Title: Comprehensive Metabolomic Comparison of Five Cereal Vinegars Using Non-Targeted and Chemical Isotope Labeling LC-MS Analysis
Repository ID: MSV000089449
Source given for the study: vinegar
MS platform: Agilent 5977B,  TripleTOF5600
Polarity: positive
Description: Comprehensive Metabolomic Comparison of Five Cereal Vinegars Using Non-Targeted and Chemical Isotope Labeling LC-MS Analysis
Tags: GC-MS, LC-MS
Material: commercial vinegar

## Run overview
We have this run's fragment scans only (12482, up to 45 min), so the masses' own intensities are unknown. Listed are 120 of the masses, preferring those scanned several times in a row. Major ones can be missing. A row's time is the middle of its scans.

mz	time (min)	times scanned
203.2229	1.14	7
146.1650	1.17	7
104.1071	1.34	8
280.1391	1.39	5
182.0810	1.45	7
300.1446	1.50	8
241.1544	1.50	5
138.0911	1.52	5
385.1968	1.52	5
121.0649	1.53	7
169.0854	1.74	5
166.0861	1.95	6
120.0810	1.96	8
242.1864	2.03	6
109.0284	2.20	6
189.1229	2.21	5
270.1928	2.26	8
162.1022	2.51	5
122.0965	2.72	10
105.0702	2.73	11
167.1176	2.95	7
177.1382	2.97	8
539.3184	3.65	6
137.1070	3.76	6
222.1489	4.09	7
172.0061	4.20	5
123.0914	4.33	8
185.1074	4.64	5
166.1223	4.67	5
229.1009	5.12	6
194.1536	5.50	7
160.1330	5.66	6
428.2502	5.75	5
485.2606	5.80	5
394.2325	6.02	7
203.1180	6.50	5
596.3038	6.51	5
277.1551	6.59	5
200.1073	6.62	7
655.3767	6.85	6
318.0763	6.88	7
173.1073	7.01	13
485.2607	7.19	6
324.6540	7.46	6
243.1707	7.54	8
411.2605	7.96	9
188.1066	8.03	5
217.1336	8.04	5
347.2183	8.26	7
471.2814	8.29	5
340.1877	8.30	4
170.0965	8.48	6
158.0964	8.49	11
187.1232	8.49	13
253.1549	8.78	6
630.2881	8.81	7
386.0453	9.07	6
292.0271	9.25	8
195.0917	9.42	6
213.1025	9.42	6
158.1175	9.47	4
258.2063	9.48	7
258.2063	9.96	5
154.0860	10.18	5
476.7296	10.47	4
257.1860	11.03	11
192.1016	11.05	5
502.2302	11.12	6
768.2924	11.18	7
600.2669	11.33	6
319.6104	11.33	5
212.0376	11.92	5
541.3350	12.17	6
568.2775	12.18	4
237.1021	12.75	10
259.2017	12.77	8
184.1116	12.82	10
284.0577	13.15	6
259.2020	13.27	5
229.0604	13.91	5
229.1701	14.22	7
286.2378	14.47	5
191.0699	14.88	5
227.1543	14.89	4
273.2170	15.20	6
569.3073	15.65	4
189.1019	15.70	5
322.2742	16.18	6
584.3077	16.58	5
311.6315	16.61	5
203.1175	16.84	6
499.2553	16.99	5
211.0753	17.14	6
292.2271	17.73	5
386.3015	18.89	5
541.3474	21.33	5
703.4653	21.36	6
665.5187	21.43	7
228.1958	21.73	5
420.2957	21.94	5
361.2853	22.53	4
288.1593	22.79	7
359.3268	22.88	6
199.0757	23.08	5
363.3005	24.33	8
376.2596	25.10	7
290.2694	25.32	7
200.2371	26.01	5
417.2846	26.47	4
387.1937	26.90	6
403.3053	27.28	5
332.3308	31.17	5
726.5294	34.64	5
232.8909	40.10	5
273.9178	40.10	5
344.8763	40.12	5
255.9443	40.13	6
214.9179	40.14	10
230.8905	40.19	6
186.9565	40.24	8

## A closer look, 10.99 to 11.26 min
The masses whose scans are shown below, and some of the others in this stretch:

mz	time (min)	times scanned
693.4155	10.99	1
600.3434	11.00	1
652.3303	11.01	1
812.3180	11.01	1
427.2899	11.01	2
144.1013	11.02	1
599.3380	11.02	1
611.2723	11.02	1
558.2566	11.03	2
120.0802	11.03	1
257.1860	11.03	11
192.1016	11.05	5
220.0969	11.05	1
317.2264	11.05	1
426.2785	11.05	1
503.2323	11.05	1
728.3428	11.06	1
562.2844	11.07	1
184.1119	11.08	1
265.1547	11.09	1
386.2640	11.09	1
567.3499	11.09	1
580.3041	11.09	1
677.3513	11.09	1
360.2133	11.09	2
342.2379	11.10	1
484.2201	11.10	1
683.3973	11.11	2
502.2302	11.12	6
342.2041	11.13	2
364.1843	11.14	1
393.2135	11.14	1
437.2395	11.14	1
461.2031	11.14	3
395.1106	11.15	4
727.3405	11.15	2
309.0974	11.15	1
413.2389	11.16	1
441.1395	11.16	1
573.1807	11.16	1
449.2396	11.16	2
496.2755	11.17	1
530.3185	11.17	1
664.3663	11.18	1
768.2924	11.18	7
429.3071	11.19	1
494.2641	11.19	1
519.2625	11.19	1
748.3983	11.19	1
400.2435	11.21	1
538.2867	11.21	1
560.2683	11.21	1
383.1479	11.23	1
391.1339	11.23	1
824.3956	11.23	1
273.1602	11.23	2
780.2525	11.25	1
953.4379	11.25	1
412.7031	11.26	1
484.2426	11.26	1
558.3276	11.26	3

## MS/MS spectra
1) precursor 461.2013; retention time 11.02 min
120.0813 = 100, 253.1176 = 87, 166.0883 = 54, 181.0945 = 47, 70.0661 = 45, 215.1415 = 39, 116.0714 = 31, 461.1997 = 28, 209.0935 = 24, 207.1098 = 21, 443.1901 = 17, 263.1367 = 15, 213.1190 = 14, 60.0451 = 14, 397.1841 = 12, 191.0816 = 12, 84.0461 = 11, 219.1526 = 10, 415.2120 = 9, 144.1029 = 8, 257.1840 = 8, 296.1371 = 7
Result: Likely formula C22H28N4O7 ([M+H]+, ion C22H29N4O7+).
Peaks: 461.1997 = C22H29N4O7+ precursor; 397.1841 = C18H27N3O7+•; 263.1367 = C9H19N4O5+ (loss of C13H10O2); 253.1176 = C12H17N2O4+; 215.1415 = C13H17N3+•; 213.1190 = C5H17N4O5+; 209.0935 = C10H13N2O3+; 207.1098 = C6H15N4O4+; 191.0816 = C10H11N2O2+; 181.0945 = C4H13N4O4+; 144.1029 = C7H14NO2+; 120.0813 = C8H10N+; 116.0714 = C5H10NO2+; 70.0661 = C4H8N+; 60.0451 = C2H6NO+

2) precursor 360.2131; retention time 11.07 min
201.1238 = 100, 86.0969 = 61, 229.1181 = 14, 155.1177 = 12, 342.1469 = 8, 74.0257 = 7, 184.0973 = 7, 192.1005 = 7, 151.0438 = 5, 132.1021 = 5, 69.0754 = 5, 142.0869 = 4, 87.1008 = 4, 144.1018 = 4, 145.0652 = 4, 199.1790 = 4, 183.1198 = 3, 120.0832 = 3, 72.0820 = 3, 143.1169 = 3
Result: Tentatively Asp-Leu-Ile, CCC(C)C(NC(=O)C(CC(C)C)NC(=O)C(N)CC(=O)O)C(=O)O or a related isomer (C16H29N3O6, [M+H]+).
Peaks: 229.1181 = C10H17N2O4+ (loss of C6H13NO2); 201.1238 = C9H17N2O3+ (loss of C7H13NO3); 184.0973 = C9H14NO3+ (loss of C7H16N2O3); 155.1177 = C8H15N2O+; 142.0869 = C7H12NO2+; 132.1021 = C6H14NO2+; 86.0969 = C5H12N+

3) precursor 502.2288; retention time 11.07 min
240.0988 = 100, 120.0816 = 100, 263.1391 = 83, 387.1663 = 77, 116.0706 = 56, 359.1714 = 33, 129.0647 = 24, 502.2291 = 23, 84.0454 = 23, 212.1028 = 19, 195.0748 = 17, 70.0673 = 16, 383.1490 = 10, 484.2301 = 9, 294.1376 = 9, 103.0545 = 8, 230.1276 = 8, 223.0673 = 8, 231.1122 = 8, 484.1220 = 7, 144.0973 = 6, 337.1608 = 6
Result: Likely formula C24H31N5O7 ([M+H]+, ion C24H32N5O7+).
Possible structures for C24H31N5O7 [M+H]+ (probability): NC(=O)CCC(NC(=O)C1CCC(=O)N1)C(=O)NC(Cc1ccccc1)C(=O)N1CCCC1C(=O)O (in silico), p=17%; not listed, p=83%
Peaks: 502.2291 = C24H32N5O7+ precursor; 387.1663 = C19H23N4O5+ (loss of C5H9NO2); 359.1714 = C18H23N4O4+ (loss of C6H9NO3); 263.1391 = C14H19N2O3+; 240.0988 = C10H14N3O4+; 223.0673 = C5H11N4O6+; 212.1028 = C9H14N3O3+; 120.0816 = C8H10N+; 116.0706 = C5H10NO2+; 103.0545 = C8H7+; 84.0454 = C4H6NO+

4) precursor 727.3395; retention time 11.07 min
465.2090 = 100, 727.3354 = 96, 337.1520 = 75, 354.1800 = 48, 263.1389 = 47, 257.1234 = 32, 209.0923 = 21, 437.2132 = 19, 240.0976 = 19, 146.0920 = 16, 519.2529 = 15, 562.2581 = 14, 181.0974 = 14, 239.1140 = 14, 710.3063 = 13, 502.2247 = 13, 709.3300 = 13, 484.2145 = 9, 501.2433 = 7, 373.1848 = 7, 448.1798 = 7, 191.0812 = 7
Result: Neutral losses: H2O to 709.3300. Small ions: 146.0920 C5H12N3O2+. Formula candidates: C33H51N4O14+, score 0.13. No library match.

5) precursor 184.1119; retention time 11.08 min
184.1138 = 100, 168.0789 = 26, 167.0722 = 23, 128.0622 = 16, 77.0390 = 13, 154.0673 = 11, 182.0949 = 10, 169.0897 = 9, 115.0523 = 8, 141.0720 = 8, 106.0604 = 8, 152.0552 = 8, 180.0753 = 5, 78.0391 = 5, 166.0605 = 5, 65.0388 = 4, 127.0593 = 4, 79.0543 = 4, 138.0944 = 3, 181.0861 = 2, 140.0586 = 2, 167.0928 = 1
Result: Likely formula C13H13N ([M+H]+, ion C13H14N+).

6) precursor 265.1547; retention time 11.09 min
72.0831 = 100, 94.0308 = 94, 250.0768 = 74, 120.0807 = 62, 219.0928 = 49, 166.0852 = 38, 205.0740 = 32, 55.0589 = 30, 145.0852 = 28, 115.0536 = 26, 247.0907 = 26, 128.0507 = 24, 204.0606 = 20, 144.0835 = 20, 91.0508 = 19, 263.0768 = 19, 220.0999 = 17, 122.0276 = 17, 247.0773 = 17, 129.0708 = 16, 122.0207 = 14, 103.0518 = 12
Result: Best ion formula, uncertain: C14H21N2O3+.

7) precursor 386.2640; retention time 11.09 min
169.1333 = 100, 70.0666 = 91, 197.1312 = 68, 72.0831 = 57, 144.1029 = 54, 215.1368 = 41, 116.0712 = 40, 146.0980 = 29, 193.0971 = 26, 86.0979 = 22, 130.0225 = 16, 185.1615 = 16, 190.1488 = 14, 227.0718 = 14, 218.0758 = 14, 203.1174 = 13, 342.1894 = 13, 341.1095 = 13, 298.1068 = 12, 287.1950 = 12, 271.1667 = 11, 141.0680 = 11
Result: Small ions: 146.0980 C10H12N+, 144.1029 C7H14NO2+, 116.0712 C5H10NO2+. No formula scored well. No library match.

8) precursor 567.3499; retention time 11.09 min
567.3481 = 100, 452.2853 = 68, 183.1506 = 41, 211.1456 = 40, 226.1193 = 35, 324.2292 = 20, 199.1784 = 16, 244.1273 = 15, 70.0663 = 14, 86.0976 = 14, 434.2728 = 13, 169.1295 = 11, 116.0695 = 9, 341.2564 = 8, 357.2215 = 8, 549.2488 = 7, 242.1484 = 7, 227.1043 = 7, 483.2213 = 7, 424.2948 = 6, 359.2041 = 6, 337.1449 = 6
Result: Best ion formula, uncertain: C27H47N6O7+.
Possible structures for C27H46N6O7 [M+H]+ (probability): CCC(C)C(NC(=O)C1CCCN1)C(=O)NC(CCC(N)=O)C(=O)NC(C(=O)N1CCCC1C(=O)O)C(C)CC (in silico), p=5%; CCC(C)C(NC(=O)C1CCCN1)C(=O)NC(CC(C)C)C(=O)N1CCCC1C(=O)NC(CCC(N)=O)C(=O)O (in silico), p=3%; CCC(C)C(NC(=O)C1CCCN1C(=O)C(N)CC(C)C)C(=O)NC(CCC(N)=O)C(=O)N1CCCC1C(=O)O (in silico), p=3%; not listed, p=89%
Peaks: 567.3481 = C27H47N6O7+ precursor; 452.2853 = C22H38N5O5+ (loss of C5H9NO2); 341.2564 = C17H33N4O3+; 324.2292 = C17H30N3O3+; 244.1273 = C5H18N5O6+; 242.1484 = C9H18N6O2+•; 226.1193 = C10H16N3O3+; 211.1456 = C11H19N2O2+; 183.1506 = C10H19N2O+; 86.0976 = C5H12N+; 70.0663 = C4H8N+

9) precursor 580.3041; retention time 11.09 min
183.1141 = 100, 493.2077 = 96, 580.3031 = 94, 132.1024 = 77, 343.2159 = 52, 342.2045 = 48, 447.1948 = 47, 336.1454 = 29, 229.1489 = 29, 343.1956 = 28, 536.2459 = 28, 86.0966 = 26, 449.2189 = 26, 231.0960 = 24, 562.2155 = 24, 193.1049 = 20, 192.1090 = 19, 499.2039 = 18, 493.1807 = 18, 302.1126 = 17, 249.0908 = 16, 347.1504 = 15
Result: Small ions: 86.0966 C5H12N+. No formula scored well. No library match.

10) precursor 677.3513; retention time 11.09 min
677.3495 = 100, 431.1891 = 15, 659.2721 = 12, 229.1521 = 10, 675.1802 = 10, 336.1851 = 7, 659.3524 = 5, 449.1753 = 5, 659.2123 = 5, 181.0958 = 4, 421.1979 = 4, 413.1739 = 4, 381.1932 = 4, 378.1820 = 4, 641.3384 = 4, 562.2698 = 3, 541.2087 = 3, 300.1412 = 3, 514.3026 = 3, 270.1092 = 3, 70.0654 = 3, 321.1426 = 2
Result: Small ions: 70.0654 C4H8N+. No formula scored well. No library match.

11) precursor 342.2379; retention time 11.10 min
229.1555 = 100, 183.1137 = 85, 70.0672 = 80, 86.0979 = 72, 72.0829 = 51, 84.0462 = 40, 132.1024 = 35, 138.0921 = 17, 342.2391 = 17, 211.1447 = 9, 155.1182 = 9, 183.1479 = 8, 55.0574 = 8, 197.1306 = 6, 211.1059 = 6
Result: The ion is C17H32N3O4+. A better scan would help confirm this.

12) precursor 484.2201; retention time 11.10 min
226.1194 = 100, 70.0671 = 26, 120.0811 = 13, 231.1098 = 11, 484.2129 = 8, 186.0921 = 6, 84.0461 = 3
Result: The ion is C24H30N5O6+. Another ion of the same compound would help confirm this.
Peaks: 231.1098 = C8H15N4O4+; 226.1194 = C10H16N3O3+; 186.0921 = C12H12NO+; 120.0811 = C8H10N+

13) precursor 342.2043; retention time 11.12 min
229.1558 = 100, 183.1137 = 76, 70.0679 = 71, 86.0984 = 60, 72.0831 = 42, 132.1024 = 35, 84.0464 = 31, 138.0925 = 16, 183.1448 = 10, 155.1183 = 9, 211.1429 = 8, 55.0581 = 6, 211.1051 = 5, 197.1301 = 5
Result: Best ion formula, uncertain: C16H28N3O5+. A better scan would help confirm this.
Possible structures for C16H27N3O5 [M+H]+ (probability): CC(C)CC(NC(=O)C(NC(=O)C1CCC(=O)N1)C(C)C)C(=O)O (in silico), p=7%; CCC(C)C(NC(=O)C(NC(=O)C1CCC(=O)N1)C(C)C)C(=O)O (in silico), p=3%; not listed, p=90%
Peaks: 229.1558 = C11H21N2O3+ (loss of C5H7NO2); 197.1301 = C10H17N2O2+ (loss of C6H11NO3); 183.1137 = C9H15N2O2+ (loss of C7H13NO3); 155.1183 = C8H15N2O+ (loss of C8H13NO4); 138.0925 = C8H12NO+; 132.1024 = C6H14NO2+

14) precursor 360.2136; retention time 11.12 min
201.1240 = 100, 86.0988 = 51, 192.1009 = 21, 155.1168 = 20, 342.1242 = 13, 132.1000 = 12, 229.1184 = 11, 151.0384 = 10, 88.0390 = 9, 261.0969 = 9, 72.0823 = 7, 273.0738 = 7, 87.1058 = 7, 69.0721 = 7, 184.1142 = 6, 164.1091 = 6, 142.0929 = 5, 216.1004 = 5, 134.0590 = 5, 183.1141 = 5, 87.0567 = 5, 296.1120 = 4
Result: Best ion formula, uncertain: C16H30N3O6+.
Possible structures for C16H29N3O6 [M+H]+ (probability): Ile-Asp-Ile, CCC(C)C(N)C(=O)NC(CC(=O)O)C(=O)NC(C(=O)O)C(C)CC, p=13%; Asp-Ile-Ile, CCC(C)C(NC(=O)C(NC(=O)C(N)CC(=O)O)C(C)CC)C(=O)O, p=8%; Leu-Asp-Leu, CC(C)CC(N)C(=O)NC(CC(=O)O)C(=O)NC(CC(C)C)C(=O)O, p=6%; Asp-Ile-Leu, CCC(C)C(NC(=O)C(N)CC(=O)O)C(=O)NC(CC(C)C)C(=O)O, p=5%; Ile-Asp-Leu, CCC(C)C(N)C(=O)NC(CC(=O)O)C(=O)NC(CC(C)C)C(=O)O, p=5%; not listed, p=63%
Peaks: 229.1184 = C10H17N2O4+ (loss of C6H13NO2); 201.1240 = C9H17N2O3+ (loss of C7H13NO3); 183.1141 = C9H15N2O2+ (loss of C7H15NO4); 88.0390 = C3H6NO2+

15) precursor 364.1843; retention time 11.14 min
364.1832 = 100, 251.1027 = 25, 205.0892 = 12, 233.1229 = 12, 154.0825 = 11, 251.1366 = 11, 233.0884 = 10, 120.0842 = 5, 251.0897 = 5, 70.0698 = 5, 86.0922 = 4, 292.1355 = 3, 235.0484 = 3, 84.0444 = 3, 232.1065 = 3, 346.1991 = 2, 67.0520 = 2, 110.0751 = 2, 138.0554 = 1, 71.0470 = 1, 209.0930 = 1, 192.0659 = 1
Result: Likely formula C16H27N3O5 ([M+Na]+, ion C16H27N3NaO5+). Another ion of the same compound would help confirm this.
Peaks: 364.1832 = C16H27N3NaO5+ precursor; 251.1366 = C11H20N2NaO3+ (loss of C5H7NO2); 251.0897 = C11H16NaO5+ (loss of C5H11N3); 232.1065 = C10H15N3NaO2+ (loss of C6H12O3); 154.0825 = C3H12N3O4+; 138.0554 = C7H8NO2+; 84.0444 = C4H6NO+

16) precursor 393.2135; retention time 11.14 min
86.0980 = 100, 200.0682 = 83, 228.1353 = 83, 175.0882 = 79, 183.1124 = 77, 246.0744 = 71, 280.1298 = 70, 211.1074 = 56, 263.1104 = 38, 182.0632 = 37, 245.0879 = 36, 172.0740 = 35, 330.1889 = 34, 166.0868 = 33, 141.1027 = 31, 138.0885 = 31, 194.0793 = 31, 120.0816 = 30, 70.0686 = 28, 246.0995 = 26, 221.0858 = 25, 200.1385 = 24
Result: The ion is C19H29N4O5+.
Peaks: 330.1889 = C14H26N4O5+•; 280.1298 = C13H18N3O4+ (loss of C6H11NO); 246.0995 = C13H14N2O3+•; 246.0744 = C11H10N4O3+•; 245.0879 = C8H13N4O5+ (loss of C11H16); 228.1353 = C10H18N3O3+ (loss of C9H11NO2); 211.1074 = C10H15N2O3+ (loss of C9H14N2O2); 200.1385 = C9H18N3O2+ (loss of C10H11NO3); 194.0793 = C8H10N4O2+•; 183.1124 = C9H15N2O2+; 175.0882 = C10H11N2O+; 166.0868 = C9H12NO2+; 141.1027 = C7H13N2O+; 138.0885 = C3H12N3O3+; 120.0816 = C8H10N+

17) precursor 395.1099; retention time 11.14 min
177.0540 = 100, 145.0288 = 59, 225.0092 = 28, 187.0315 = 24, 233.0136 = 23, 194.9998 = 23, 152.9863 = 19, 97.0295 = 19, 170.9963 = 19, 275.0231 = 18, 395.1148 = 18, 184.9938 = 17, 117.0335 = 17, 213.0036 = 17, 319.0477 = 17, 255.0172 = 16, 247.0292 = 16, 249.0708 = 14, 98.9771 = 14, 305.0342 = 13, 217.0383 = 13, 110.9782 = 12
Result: Small ions: 97.0295 C5H5O2+. No formula scored well. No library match.

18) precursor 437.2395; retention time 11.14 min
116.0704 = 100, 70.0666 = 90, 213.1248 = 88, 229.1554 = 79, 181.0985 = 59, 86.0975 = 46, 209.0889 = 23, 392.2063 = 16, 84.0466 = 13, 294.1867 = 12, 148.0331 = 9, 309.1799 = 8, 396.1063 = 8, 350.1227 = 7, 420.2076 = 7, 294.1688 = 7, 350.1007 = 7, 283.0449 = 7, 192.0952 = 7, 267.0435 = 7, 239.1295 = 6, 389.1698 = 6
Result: Likely formula C21H32N4O6 ([M+H]+, ion C21H33N4O6+).
Peaks: 294.1867 = C20H24NO+; 229.1554 = C11H21N2O3+; 213.1248 = C10H17N2O3+; 209.0889 = C5H13N4O5+; 181.0985 = C9H13N2O2+; 116.0704 = C5H10NO2+; 86.0975 = C5H12N+

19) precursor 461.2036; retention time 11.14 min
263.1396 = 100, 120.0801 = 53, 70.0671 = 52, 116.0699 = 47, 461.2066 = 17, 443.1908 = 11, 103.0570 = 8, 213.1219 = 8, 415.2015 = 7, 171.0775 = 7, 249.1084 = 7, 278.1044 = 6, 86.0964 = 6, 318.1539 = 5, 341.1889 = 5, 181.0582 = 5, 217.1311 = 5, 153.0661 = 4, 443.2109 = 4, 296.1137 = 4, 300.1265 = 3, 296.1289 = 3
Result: Likely formula C22H28N4O7 ([M+H]+, ion C22H29N4O7+).
Peaks: 461.2066 = C22H29N4O7+ precursor; 443.1908 = C22H27N4O6+ (loss of H2O); 415.2015 = C21H27N4O5+ (loss of CH2O2); 341.1889 = C20H25N2O3+ (loss of C2H4N2O4); 296.1137 = C14H18NO6+ (loss of C8H11N3O); 278.1044 = C14H16NO5+ (loss of C8H13N3O2); 263.1396 = C14H19N2O3+ (loss of C8H10N2O4); 249.1084 = C9H17N2O6+; 217.1311 = C8H17N4O3+; 171.0775 = C7H11N2O3+; 153.0661 = C7H9N2O2+; 120.0801 = C8H10N+; 86.0964 = C5H12N+

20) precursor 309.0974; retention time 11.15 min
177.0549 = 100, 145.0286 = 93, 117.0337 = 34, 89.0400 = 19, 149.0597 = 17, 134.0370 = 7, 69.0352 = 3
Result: Likely formula C15H16O7 ([M+H]+, ion C15H17O7+). Likely class: Cinnamic acids and derivatives.
Peaks: 177.0549 = C10H9O3+ (loss of C5H8O4); 149.0597 = C9H9O2+ (loss of C6H8O5); 145.0286 = C9H5O2+ (loss of C6H12O5); 117.0337 = C8H5O+ (loss of C7H12O6); 89.0400 = C7H5+

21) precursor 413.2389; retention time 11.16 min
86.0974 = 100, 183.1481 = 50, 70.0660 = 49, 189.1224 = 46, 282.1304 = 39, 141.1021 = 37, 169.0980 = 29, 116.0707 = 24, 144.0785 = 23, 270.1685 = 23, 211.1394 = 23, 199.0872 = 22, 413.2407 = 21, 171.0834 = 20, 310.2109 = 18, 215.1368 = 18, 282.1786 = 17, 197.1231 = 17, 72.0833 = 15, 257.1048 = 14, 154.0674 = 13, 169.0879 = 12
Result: Small ions: 116.0707 C5H10NO2+, 86.0974 C5H12N+, 70.0660 C4H8N+. No formula scored well. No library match.

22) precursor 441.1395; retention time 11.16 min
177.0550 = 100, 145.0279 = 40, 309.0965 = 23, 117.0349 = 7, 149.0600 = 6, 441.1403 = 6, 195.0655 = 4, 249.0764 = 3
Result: Likely formula C20H26O12 ([M+H-H2O]+, ion C20H25O11+). Likely class: Cinnamic acids and derivatives.
Possible structures for C20H26O12 [M+H-H2O]+ (probability): COc1cc(C=CC(=O)OCC2OC(OCC3OC(O)C(O)C3O)C(O)C2O)ccc1O, p=5%; COc1cc(C=CC(=O)OCC2OC(OC3C(O)OCC(O)C3O)C(O)C2O)ccc1O, p=4%; 2'-(E)-Feruloyl-3-(arabinosylxylose), COc1cc(C=CC(=O)OC2C(OC3C(O)COC(O)C3O)OC(CO)C2O)ccc1O, p=4%; not listed, p=87%
Peaks: 441.1403 = C20H25O11+ precursor; 309.0965 = C15H17O7+ (loss of C5H8O4); 195.0655 = C10H11O4+; 177.0550 = C10H9O3+; 149.0600 = C9H9O2+; 145.0279 = C9H5O2+; 117.0349 = C8H5O+

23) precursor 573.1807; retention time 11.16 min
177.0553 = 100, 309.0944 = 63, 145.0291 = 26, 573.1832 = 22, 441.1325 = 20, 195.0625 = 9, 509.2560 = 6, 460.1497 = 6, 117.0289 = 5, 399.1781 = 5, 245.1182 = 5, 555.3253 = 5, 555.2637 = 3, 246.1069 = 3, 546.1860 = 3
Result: Best ion formula, uncertain: C25H33O15+.
Peaks: 573.1832 = C25H33O15+ precursor; 245.1182 = C15H17O3+; 177.0553 = C10H9O3+; 145.0291 = C9H5O2+

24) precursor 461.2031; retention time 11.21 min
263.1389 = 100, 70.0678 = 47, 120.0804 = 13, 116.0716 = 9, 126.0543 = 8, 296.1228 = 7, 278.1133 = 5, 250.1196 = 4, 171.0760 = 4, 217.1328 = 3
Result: Likely formula C22H28N4O7 ([M+H]+, ion C22H29N4O7+).
Peaks: 278.1133 = C13H16N3O4+ (loss of C9H13NO3); 263.1389 = C14H19N2O3+ (loss of C8H10N2O4); 250.1196 = C12H16N3O3+; 120.0804 = C8H10N+; 116.0716 = C5H10NO2+

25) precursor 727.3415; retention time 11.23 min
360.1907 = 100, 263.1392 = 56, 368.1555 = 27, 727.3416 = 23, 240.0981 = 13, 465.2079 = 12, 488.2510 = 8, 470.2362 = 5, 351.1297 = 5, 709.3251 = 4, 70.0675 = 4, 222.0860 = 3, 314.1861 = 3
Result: Best ion formula, uncertain: C34H47N8O10+. Another ion of the same compound would help confirm this.
Peaks: 727.3416 = C34H47N8O10+ precursor; 263.1392 = C14H19N2O3+; 240.0981 = C10H14N3O4+

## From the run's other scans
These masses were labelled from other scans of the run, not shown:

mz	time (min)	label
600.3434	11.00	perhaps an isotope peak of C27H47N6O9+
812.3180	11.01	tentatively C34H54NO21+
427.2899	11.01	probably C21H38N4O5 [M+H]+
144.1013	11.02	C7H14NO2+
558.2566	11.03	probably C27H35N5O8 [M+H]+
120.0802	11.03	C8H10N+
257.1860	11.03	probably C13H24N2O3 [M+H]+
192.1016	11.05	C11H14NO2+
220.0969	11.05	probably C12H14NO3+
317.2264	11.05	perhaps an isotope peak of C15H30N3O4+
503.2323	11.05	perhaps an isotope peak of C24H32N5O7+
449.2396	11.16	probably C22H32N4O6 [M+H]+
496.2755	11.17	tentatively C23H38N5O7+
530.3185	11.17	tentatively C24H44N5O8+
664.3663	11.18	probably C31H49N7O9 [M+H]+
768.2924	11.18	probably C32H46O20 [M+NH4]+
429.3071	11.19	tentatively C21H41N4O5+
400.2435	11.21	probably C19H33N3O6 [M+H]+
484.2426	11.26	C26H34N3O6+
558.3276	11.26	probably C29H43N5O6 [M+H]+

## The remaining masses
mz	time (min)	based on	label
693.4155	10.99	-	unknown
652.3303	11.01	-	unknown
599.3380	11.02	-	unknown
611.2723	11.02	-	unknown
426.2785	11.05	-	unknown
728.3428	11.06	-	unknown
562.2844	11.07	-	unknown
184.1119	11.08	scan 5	probably C13H13N [M+H]+
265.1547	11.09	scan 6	tentatively C14H21N2O3+
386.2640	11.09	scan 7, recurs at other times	unknown (perhaps background, or a peak's tail)
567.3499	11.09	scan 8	tentatively C27H47N6O7+
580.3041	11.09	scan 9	unknown
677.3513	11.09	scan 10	unknown
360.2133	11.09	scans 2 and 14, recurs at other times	tentatively Asp-Leu-Ile or an isomer, C16H29N3O6 [M+H]+ (perhaps background, or a peak's tail)
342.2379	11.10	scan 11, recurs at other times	probably C17H32N3O4+ (perhaps background, or a peak's tail)
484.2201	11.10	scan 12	probably C24H30N5O6+
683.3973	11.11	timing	probably [2M+H]+ of the molecule that gives 364.1843 (C16H27N3O5)
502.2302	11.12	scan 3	probably C24H31N5O7 [M+H]+
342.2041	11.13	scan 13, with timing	probably [M+H]+ of the molecule that gives 364.1843 (C16H27N3O5)
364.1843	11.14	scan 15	probably C16H27N3O5 [M+Na]+
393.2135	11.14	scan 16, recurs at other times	C19H29N4O5+ (perhaps background, or a peak's tail)
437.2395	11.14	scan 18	probably C21H32N4O6 [M+H]+
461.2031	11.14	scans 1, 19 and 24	probably C22H28N4O7 [M+H]+
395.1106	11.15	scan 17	unknown
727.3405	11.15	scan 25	tentatively C34H47N8O10+
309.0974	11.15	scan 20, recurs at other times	probably C15H16O7 [M+H]+ (perhaps background, or a peak's tail)
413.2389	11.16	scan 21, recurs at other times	unknown (perhaps background, or a peak's tail)
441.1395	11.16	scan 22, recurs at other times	probably C20H26O12 [M+H-H2O]+ (perhaps background, or a peak's tail)
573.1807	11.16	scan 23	tentatively C25H33O15+
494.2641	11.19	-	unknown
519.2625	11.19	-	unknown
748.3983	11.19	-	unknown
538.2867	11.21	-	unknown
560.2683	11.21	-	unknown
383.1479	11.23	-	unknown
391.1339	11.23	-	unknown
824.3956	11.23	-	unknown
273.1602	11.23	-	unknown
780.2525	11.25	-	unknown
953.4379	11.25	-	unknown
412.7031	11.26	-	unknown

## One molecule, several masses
- At 11.14 min, 3 masses probably come from one molecule, C16H27N3O5: 364.1843 [M+Na]+, 342.2041 [M+H]+ and 683.3973 [2M+H]+.